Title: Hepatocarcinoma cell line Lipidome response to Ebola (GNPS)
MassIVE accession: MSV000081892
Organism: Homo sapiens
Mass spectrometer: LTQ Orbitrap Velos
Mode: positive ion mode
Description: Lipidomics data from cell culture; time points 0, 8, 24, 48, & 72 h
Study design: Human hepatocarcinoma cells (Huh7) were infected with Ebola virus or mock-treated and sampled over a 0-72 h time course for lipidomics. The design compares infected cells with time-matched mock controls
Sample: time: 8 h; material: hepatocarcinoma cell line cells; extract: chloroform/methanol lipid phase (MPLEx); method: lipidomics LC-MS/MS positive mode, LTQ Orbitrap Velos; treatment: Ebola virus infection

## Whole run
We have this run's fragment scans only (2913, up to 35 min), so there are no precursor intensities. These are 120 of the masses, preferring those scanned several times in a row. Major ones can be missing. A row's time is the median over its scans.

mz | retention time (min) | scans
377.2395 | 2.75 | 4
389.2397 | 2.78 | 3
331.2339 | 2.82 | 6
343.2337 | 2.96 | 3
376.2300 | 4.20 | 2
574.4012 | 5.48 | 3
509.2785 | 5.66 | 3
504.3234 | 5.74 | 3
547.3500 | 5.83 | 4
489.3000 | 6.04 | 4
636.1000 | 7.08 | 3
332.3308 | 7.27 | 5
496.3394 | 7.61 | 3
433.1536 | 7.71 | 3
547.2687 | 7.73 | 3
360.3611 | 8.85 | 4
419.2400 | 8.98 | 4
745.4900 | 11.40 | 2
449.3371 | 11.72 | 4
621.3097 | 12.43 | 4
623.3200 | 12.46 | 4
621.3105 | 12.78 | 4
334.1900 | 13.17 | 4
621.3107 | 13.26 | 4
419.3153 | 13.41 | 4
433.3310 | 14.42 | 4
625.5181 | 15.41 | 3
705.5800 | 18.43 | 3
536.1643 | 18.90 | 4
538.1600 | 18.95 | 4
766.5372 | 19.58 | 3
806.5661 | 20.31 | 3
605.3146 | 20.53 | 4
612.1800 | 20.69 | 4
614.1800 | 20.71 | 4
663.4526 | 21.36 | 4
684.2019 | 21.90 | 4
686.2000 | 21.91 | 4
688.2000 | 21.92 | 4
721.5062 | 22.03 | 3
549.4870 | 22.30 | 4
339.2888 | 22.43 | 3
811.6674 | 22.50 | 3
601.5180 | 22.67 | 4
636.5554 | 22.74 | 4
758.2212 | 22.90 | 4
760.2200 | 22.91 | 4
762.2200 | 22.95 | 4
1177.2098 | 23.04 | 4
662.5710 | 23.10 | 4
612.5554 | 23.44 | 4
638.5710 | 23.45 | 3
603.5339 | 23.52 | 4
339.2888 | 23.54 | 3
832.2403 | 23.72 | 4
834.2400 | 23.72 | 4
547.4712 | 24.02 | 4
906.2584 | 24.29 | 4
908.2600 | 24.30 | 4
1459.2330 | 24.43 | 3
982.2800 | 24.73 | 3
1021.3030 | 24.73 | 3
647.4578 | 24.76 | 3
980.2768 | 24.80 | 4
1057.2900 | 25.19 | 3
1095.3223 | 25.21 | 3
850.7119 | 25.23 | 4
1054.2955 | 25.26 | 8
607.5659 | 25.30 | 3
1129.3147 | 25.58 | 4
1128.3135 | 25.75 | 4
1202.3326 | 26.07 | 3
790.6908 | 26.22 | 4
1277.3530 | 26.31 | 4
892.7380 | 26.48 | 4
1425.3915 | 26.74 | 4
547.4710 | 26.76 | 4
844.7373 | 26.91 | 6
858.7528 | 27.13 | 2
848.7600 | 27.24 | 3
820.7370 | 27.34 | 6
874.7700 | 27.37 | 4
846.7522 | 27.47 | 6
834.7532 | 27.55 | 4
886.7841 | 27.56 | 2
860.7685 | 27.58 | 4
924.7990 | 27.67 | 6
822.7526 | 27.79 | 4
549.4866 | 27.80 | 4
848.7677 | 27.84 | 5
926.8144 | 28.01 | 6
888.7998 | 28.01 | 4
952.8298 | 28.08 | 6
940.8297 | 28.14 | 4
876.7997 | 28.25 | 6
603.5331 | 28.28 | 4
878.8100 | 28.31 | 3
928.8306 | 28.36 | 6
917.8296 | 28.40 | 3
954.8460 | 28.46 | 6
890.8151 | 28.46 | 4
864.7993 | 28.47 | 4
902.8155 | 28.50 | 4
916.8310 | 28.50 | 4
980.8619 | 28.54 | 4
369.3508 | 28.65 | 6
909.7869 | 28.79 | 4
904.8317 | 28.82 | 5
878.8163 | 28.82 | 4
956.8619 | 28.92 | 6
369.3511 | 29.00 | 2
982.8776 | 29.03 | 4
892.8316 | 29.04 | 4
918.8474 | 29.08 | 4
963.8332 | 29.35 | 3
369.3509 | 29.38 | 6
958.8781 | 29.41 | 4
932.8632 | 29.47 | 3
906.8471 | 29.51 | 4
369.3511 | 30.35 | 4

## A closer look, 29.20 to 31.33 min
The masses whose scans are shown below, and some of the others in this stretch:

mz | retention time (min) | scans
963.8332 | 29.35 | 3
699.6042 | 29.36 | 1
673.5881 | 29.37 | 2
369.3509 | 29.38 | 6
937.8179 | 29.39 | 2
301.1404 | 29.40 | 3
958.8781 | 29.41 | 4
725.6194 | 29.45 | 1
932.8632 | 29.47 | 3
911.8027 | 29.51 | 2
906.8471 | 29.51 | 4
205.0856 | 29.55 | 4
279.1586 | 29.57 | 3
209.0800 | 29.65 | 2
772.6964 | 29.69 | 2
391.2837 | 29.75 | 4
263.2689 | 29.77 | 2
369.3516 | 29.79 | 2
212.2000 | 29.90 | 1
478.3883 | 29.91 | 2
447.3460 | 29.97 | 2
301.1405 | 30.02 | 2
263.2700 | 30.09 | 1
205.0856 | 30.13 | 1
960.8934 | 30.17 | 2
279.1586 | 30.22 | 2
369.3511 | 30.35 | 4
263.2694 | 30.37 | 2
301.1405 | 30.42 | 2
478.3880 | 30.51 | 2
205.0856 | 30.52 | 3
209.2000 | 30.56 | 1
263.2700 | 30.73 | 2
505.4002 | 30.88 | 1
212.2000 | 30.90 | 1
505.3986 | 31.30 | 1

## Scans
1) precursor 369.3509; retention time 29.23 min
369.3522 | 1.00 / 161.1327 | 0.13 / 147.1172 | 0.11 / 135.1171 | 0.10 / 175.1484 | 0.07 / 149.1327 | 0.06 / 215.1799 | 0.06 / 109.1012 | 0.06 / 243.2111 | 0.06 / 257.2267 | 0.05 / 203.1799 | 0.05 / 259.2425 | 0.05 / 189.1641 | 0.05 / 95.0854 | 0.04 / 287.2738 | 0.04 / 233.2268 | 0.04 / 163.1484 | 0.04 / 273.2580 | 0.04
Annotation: Composition C27H45+; not identified further. Confidence 1.00. Class: Steroids and steroid derivatives.
Annotated peaks:
- 369.3522 C27H45+ precursor
- 287.2738 C21H35+ (loss of C6H10)
- 273.2580 C20H33+ (loss of C7H12)
- 259.2425 C19H31+
- 257.2267 C19H29+
- 243.2111 C18H27+
- 233.2268 C17H29+
- 215.1799 C16H23+
- 203.1799 C15H23+
- 189.1641 C14H21+
- 175.1484 C13H19+
- 163.1484 C12H19+
- 161.1327 C12H17+
- 149.1327 C11H17+
- 147.1172 C11H15+
- 135.1171 C10H15+
- 109.1012 C8H13+
- 95.0854 C7H11+

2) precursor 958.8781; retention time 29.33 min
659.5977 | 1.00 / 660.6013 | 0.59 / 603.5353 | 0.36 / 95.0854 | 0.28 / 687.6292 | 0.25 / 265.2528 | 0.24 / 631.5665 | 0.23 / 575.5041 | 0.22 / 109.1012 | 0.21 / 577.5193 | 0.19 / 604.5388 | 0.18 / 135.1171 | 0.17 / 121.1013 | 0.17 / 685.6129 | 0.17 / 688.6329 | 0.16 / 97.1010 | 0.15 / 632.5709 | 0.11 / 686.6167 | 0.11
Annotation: Level 3: TG 58:3 | C61H112O6 | [M+NH4]+.
Annotated peaks:
- 687.6292 C45H83O4+
- 685.6129 C45H81O4+
- 659.5977 C43H79O4+
- 631.5665 C41H75O4+
- 603.5353 C39H71O4+
- 577.5193 C37H69O4+
- 575.5041 C37H67O4+
- 265.2528 C18H33O+
- 135.1171 C10H15+
- 121.1013 C9H13+
- 109.1012 C8H13+
- 97.1010 C7H13+
- 95.0854 C7H11+

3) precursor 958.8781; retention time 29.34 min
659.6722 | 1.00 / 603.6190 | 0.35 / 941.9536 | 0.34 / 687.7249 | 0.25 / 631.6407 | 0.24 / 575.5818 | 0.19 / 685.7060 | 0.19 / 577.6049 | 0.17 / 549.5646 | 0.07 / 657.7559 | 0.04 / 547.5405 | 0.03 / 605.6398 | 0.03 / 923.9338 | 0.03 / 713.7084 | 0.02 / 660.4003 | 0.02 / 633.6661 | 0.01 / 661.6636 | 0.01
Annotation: Composition C61H116NO6+; not identified further. Confidence 0.92. Class: Glycerolipids.
Annotated peaks:
- 659.6722 C45H87O2+
- 631.6407 C43H83O2+

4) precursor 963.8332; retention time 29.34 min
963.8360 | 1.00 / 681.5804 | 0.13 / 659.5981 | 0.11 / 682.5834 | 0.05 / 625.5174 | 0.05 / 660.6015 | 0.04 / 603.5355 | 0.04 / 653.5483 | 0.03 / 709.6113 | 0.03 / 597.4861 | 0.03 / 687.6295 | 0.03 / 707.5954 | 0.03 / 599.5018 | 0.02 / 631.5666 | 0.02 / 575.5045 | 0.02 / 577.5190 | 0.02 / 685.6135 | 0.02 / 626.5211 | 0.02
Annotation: Elutes with scan 2, and together they fit one molecule, C61H112O6, as [M+NH4]+ there and [M+Na]+ here. So this ion is probably C61H112NaO6+.
Annotated peaks:
- 963.8360 C61H112NaO6+ precursor
- 707.5954 C45H80NaO4+
- 659.5981 C43H79O4+
- 603.5355 C39H71O4+
- 575.5045 C37H67O4+

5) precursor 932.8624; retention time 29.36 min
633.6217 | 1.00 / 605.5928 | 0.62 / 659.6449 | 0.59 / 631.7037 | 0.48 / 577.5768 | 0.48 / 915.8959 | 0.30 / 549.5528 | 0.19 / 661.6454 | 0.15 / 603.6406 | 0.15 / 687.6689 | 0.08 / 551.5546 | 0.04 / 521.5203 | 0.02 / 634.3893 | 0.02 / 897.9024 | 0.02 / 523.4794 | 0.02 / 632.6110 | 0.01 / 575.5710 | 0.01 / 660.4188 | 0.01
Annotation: Ion formula probably C59H114NO6+.

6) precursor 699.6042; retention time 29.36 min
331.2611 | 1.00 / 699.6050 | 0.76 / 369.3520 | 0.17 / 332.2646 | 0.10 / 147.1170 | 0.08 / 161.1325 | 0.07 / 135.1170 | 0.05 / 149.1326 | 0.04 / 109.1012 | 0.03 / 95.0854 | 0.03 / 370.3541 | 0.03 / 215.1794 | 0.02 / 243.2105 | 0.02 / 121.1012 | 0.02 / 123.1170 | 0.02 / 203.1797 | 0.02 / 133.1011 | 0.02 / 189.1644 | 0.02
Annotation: Likely the lipid CE 20:2 (C47H80O2, [M+Na]+). Confidence 0.71.
Annotated peaks:
- 699.6050 C47H80NaO2+ precursor
- 369.3520 C27H45+
- 331.2611 C20H36NaO2+
- 161.1325 C12H17+
- 147.1170 C11H15+
- 135.1170 C10H15+

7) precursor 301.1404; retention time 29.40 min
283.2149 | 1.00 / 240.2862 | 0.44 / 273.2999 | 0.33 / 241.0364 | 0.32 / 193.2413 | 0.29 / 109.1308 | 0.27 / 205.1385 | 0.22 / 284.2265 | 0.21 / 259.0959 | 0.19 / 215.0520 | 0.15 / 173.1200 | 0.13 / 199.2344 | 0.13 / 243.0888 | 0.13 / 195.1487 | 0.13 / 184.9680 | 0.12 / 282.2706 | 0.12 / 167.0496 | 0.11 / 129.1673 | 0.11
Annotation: Ion formula probably C16H22NaO4+. This scan alone may not settle the call. Some main peaks are unassigned, so the spectrum may be mixed.

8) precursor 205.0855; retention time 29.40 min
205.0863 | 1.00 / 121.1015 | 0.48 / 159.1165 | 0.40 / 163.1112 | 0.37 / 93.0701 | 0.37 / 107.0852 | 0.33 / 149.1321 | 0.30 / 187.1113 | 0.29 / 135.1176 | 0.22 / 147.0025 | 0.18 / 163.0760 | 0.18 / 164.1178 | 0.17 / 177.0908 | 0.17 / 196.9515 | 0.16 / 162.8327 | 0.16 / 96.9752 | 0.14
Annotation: Composition C12H13O3+; not identified further. This scan alone may not settle the call.

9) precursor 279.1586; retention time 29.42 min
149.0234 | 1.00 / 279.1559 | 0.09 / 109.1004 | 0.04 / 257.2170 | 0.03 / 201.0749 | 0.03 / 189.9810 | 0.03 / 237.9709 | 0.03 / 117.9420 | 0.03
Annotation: C16H23O4+; most likely C16H22O4 as [M+H]+. No structure assigned. Confidence 0.97. Class: Benzene and substituted derivatives.
Annotated peaks:
- 279.1559 C16H23O4+ precursor
- 149.0234 C8H5O3+

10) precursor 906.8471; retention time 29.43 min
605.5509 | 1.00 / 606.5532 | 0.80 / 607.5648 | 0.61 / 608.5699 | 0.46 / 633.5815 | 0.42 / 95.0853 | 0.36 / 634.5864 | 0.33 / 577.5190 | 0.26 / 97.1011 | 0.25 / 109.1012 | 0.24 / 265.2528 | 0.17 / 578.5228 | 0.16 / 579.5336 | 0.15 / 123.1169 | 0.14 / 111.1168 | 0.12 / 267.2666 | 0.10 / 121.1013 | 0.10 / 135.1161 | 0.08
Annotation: Lipid: TG 54:1 (C57H108O6, [M+NH4]+).
Annotated peaks:
- 633.5815 C41H77O4+
- 607.5648 C39H75O4+
- 605.5509 C39H73O4+
- 579.5336 C37H71O4+
- 577.5190 C37H69O4+
- 265.2528 C18H33O+
- 135.1161 C10H15+
- 123.1169 C9H15+
- 121.1013 C9H13+
- 111.1168 C8H15+
- 109.1012 C8H13+
- 97.1011 C7H13+
- 95.0853 C7H11+

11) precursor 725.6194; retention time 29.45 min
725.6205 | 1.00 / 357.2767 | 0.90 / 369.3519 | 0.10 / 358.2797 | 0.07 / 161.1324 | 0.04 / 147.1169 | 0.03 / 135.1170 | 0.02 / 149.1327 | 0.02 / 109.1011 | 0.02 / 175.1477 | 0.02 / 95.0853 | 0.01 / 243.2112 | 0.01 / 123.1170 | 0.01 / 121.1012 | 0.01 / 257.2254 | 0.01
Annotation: Tentatively the lipid CE 22:3 (C49H82O2, [M+Na]+). Confidence 0.76.
Annotated peaks:
- 725.6205 C49H82NaO2+ precursor
- 369.3519 C27H45+
- 357.2767 C22H38NaO2+

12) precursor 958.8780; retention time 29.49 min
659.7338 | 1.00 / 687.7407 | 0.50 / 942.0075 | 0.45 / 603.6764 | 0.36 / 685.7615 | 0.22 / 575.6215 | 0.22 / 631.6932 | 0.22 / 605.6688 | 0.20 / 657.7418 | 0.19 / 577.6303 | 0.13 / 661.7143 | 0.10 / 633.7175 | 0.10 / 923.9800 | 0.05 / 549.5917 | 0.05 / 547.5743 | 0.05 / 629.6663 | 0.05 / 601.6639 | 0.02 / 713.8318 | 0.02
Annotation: Ion formula probably C61H116NO6+.

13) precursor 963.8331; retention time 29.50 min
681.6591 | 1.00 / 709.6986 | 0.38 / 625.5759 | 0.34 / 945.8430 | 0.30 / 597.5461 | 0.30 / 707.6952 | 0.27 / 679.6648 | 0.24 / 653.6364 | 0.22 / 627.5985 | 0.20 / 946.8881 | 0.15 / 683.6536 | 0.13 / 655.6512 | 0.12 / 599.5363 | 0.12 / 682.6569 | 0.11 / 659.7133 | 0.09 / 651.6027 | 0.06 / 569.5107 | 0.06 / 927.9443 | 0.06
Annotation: Appears at about the same time as scan 2, and the two masses fit one molecule, C61H112O6, as [M+NH4]+ there and [M+Na]+ here. The ion is then C61H112NaO6+.

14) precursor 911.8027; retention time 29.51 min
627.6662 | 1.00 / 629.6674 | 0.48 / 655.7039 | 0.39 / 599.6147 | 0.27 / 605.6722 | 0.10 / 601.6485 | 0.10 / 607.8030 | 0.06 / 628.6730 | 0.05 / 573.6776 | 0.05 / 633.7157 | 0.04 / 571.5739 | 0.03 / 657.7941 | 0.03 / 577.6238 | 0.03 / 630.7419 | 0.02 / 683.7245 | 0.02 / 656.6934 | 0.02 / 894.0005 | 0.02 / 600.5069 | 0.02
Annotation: Appears at about the same time as scan 10, and together they fit one molecule, C57H108O6, as [M+NH4]+ there and [M+Na]+ here. So this ion is probably C57H108NaO6+.

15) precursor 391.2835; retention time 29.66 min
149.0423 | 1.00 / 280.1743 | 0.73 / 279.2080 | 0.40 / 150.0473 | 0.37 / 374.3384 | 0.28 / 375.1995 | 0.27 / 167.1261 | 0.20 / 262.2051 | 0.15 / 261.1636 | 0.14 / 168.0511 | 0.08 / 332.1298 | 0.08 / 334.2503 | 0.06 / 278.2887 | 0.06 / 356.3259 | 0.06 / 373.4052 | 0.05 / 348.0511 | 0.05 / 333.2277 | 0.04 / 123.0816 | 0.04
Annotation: Composition C24H39O4+; not identified further. This scan alone may not settle the call. Some main peaks are unassigned, so the spectrum may be mixed.

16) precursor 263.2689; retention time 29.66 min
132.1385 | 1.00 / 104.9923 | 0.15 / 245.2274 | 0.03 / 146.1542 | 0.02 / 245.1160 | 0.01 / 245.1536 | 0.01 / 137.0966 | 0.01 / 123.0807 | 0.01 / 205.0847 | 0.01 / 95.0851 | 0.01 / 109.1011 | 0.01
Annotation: Ion formula probably C14H35N2O2+. Confidence 0.74.
Annotated peaks:
- 132.1385 C7H18NO+

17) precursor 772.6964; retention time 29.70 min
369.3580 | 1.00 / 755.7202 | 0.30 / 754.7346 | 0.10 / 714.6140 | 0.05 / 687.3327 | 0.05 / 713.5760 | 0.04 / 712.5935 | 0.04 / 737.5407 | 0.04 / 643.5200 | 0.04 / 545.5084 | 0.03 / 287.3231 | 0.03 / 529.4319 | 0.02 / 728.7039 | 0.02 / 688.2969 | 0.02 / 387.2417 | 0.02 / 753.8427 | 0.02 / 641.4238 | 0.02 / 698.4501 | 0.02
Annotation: Ion formula probably C53H90NO2+.

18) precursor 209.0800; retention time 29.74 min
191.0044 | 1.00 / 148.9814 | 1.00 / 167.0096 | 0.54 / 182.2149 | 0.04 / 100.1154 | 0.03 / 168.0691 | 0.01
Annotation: Ion formula probably C11H13O4+. This scan alone may not settle the call. Some main peaks are unassigned, so the spectrum may be mixed.

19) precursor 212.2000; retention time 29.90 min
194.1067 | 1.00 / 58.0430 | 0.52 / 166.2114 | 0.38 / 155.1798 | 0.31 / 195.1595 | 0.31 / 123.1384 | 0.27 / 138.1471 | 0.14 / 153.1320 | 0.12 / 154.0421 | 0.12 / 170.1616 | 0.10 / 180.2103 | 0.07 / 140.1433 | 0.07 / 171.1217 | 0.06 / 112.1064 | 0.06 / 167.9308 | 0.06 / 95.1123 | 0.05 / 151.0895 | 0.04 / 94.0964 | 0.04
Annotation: Ion formula probably C13H26NO+. This scan alone may not settle the call. Some main peaks are unassigned, so the spectrum may be mixed.

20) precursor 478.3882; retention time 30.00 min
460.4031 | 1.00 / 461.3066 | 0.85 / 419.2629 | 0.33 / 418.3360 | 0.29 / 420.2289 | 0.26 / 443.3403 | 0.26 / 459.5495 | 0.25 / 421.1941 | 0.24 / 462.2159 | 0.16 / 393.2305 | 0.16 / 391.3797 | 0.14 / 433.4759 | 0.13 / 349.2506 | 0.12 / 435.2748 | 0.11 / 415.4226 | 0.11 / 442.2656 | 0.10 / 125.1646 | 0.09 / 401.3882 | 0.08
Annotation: Ion formula probably C29H52NO4+. Some main peaks are unassigned, so the spectrum may be mixed.

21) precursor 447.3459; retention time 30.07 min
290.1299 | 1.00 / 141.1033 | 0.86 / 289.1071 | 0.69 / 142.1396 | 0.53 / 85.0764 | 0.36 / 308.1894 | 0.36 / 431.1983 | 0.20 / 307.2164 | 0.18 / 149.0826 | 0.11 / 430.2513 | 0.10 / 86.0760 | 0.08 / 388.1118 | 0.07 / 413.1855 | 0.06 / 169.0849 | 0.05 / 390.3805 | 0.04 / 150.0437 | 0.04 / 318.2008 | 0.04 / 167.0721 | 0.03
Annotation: Ion formula probably C28H47O4+. This scan alone may not settle the call. Some main peaks are unassigned, so the spectrum may be mixed.

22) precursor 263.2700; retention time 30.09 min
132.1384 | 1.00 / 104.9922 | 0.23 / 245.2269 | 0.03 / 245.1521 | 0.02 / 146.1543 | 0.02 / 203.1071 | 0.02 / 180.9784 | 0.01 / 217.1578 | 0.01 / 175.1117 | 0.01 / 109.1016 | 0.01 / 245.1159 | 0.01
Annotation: Ion formula probably C14H35N2O2+. Confidence 0.74.
Annotated peaks:
- 132.1384 C7H18NO+

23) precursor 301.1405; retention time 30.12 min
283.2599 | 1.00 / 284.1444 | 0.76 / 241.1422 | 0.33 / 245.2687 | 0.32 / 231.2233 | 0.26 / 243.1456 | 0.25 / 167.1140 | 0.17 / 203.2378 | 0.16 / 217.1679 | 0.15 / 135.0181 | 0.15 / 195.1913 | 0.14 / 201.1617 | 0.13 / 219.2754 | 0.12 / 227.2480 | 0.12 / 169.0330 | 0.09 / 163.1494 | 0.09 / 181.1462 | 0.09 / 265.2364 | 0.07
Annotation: Composition C16H22NaO4+; not identified further. This ion alone may not settle the call.

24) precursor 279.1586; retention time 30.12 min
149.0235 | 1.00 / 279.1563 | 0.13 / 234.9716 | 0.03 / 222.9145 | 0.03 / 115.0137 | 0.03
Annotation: C16H23O4+; most likely C16H22O4 as [M+H]+. No structure assigned. Confidence 0.78. Class: Benzene and substituted derivatives.
Chance of each structure for C16H22O4 [M+H]+:
- Dibutyl phthalate, CCCCOC(=O)c1ccccc1C(=O)OCCCC 27%
- Octyl hydrogen phthalate, CCCCCCCCOC(=O)c1ccccc1C(=O)O 7%
- Diisobutyl phthalate, CC(C)COC(=O)c1ccccc1C(=O)OCC(C)C 6%
- not listed 60%
Annotated peaks:
- 279.1563 C16H23O4+ precursor
- 149.0235 C8H5O3+

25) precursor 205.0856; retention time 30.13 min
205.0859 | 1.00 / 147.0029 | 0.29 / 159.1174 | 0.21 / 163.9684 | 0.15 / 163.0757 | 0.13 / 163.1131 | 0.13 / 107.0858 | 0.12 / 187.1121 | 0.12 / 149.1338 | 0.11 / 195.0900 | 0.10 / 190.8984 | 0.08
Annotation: Ion formula probably C12H13O3+. This scan alone may not settle the call.

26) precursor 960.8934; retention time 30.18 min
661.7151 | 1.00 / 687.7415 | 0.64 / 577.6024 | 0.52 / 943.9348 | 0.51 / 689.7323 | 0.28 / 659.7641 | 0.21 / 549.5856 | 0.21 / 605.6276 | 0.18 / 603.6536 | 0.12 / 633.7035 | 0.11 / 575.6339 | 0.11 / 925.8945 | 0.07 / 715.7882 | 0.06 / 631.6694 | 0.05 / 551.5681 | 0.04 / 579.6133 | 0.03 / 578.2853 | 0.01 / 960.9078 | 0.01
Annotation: Ion formula probably C61H118NO6+. This scan alone may not settle the call.

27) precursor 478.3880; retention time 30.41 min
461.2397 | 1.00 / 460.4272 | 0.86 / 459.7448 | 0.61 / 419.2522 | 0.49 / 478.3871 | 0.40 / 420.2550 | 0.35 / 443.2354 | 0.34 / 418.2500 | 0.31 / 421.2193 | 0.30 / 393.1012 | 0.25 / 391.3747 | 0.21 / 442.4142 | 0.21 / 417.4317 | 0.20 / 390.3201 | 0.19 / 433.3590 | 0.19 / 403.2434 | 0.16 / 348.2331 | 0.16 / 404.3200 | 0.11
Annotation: Ion formula probably C29H52NO4+. This scan alone may not settle the call. Some main peaks are unassigned, so the spectrum may be mixed.

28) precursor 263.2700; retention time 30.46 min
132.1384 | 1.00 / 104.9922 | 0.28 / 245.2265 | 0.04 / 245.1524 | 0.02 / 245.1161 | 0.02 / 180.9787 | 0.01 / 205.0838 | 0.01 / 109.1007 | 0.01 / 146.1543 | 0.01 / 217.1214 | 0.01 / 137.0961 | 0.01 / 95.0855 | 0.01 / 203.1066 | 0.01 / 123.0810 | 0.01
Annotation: Ion formula probably C14H35N2O2+. Confidence 0.74.
Annotated peaks:
- 132.1384 C7H18NO+

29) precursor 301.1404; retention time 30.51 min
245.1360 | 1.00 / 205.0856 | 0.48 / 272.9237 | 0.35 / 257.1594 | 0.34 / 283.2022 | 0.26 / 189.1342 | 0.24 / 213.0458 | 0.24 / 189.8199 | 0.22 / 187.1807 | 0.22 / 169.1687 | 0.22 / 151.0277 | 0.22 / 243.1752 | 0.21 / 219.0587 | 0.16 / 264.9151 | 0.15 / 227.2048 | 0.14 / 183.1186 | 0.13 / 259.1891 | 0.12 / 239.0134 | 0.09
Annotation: Composition C16H22NaO4+; not identified further. This ion alone may not settle the call. Some main peaks are unassigned, so the spectrum may be mixed.

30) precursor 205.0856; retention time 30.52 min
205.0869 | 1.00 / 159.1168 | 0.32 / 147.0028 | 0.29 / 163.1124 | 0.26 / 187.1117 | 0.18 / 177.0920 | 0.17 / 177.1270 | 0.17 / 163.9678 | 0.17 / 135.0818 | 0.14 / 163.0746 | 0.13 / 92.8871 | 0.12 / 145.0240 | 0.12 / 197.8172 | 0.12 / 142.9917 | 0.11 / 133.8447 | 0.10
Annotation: Composition C12H13O3+; not identified further. This scan alone may not settle the call.

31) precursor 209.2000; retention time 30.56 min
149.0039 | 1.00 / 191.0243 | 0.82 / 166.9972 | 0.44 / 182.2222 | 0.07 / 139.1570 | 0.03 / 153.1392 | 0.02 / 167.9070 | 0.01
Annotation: Likely siloxane background ion. This scan alone may not settle the call. Confidence 0.93.

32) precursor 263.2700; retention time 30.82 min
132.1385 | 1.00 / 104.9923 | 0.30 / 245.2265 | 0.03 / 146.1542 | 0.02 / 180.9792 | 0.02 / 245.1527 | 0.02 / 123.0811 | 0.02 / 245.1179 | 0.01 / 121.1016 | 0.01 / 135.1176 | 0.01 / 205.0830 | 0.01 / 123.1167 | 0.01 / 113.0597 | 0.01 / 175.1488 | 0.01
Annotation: Ion formula probably C14H35N2O2+. Confidence 0.74.
Annotated peaks:
- 132.1385 C7H18NO+

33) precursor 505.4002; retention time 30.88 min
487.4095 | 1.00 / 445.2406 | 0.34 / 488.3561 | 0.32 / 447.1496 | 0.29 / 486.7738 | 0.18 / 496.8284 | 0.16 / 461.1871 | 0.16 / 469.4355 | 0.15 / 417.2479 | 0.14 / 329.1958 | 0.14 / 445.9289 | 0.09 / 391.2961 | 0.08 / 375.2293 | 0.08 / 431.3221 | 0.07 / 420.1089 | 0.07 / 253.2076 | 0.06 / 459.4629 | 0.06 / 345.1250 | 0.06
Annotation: Ion formula probably C30H53N2O4+. This scan alone may not settle the call. Some main peaks are unassigned, so the spectrum may be mixed.

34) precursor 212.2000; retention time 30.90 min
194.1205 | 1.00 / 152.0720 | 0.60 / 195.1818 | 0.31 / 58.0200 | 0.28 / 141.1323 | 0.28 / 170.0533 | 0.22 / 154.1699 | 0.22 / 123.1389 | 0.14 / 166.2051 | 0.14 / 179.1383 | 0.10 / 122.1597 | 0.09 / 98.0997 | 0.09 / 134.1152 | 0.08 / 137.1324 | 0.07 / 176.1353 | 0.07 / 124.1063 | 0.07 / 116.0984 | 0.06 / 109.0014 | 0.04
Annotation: Ion formula probably C13H26NO+. This scan alone may not settle the call. Some main peaks are unassigned, so the spectrum may be mixed.

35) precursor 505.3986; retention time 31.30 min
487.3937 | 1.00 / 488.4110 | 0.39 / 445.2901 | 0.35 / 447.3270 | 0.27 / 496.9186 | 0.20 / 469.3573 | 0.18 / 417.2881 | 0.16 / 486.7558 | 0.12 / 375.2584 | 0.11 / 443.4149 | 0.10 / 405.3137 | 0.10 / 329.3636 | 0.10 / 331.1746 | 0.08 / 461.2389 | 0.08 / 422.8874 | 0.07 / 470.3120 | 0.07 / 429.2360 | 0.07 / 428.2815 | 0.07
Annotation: Ion formula probably C30H53N2O4+.

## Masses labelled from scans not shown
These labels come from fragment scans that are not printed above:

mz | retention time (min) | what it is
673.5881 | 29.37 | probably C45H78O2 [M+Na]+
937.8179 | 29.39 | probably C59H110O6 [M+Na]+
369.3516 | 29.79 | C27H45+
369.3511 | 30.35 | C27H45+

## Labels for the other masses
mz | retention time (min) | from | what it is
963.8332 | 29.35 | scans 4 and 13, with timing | probably [M+Na]+ of the molecule that gives 958.8781 (TG 58:3)
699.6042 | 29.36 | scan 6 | likely CE 20:2, C47H80O2 [M+Na]+
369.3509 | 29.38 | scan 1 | C27H45+
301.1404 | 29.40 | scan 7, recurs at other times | tentatively C16H22NaO4+ (the spectrum may be mixed) (perhaps background, or a peak's tail)
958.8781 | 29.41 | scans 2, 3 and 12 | TG 58:3, C61H112O6 [M+NH4]+
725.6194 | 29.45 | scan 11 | tentatively CE 22:3, C49H82O2 [M+Na]+
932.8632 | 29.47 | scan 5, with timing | probably [M+NH4]+ of the molecule that gives 937.8179 (C59H110O6)
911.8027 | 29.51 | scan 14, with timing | probably [M+Na]+ of the molecule that gives 906.8471 (TG 54:1)
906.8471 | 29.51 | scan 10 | TG 54:1, C57H108O6 [M+NH4]+
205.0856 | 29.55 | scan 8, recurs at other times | probably C12H13O3+ (perhaps background, or a peak's tail)
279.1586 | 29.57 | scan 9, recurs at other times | probably C16H22O4 [M+H]+ (perhaps background, or a peak's tail)
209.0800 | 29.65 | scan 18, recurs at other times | tentatively C11H13O4+ (the spectrum may be mixed) (perhaps background, or a peak's tail)
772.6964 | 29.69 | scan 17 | tentatively C53H90NO2+
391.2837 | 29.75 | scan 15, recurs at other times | probably C24H39O4+ (the spectrum may be mixed) (perhaps background, or a peak's tail)
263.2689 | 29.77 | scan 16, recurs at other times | tentatively C14H35N2O2+ (perhaps background, or a peak's tail)
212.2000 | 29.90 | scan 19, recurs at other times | tentatively C13H26NO+ (the spectrum may be mixed) (perhaps background, or a peak's tail)
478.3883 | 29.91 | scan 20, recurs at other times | tentatively C29H52NO4+ (the spectrum may be mixed) (perhaps background, or a peak's tail)
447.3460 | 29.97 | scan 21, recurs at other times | tentatively C28H47O4+ (the spectrum may be mixed) (perhaps background, or a peak's tail)
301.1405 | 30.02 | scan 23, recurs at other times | probably C16H22NaO4+ (perhaps background, or a peak's tail)
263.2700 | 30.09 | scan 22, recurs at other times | tentatively C14H35N2O2+ (perhaps background, or a peak's tail)
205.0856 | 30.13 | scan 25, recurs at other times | tentatively C12H13O3+ (perhaps background, or a peak's tail)
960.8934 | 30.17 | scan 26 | tentatively C61H118NO6+
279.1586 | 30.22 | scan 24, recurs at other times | probably C16H22O4 [M+H]+ (perhaps background, or a peak's tail)
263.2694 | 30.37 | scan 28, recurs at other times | tentatively C14H35N2O2+ (perhaps background, or a peak's tail)
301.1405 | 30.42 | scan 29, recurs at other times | probably C16H22NaO4+ (the spectrum may be mixed) (perhaps background, or a peak's tail)
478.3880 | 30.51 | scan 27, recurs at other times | tentatively C29H52NO4+ (the spectrum may be mixed) (perhaps background, or a peak's tail)
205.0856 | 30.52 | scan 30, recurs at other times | probably C12H13O3+ (perhaps background, or a peak's tail)
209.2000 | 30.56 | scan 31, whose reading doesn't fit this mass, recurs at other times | unassigned (perhaps background, or a peak's tail)
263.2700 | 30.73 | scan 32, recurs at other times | tentatively C14H35N2O2+ (perhaps background, or a peak's tail)
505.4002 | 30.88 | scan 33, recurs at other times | tentatively C30H53N2O4+ (the spectrum may be mixed) (perhaps background, or a peak's tail)
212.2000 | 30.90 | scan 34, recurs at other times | tentatively C13H26NO+ (the spectrum may be mixed) (perhaps background, or a peak's tail)
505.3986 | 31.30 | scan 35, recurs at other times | tentatively C30H53N2O4+ (perhaps background, or a peak's tail)

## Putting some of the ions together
- At 29.39 min, 2 masses probably come from one molecule, C59H110O6: 937.8179 [M+Na]+ and 932.8632 [M+NH4]+.
- At 29.41 min, 2 masses probably come from one molecule, TG 58:3 (C61H112O6): 958.8781 [M+NH4]+ and 963.8332 [M+Na]+.
- At 29.51 min, 2 masses probably come from one molecule, TG 54:1 (C57H108O6): 906.8471 [M+NH4]+ and 911.8027 [M+Na]+.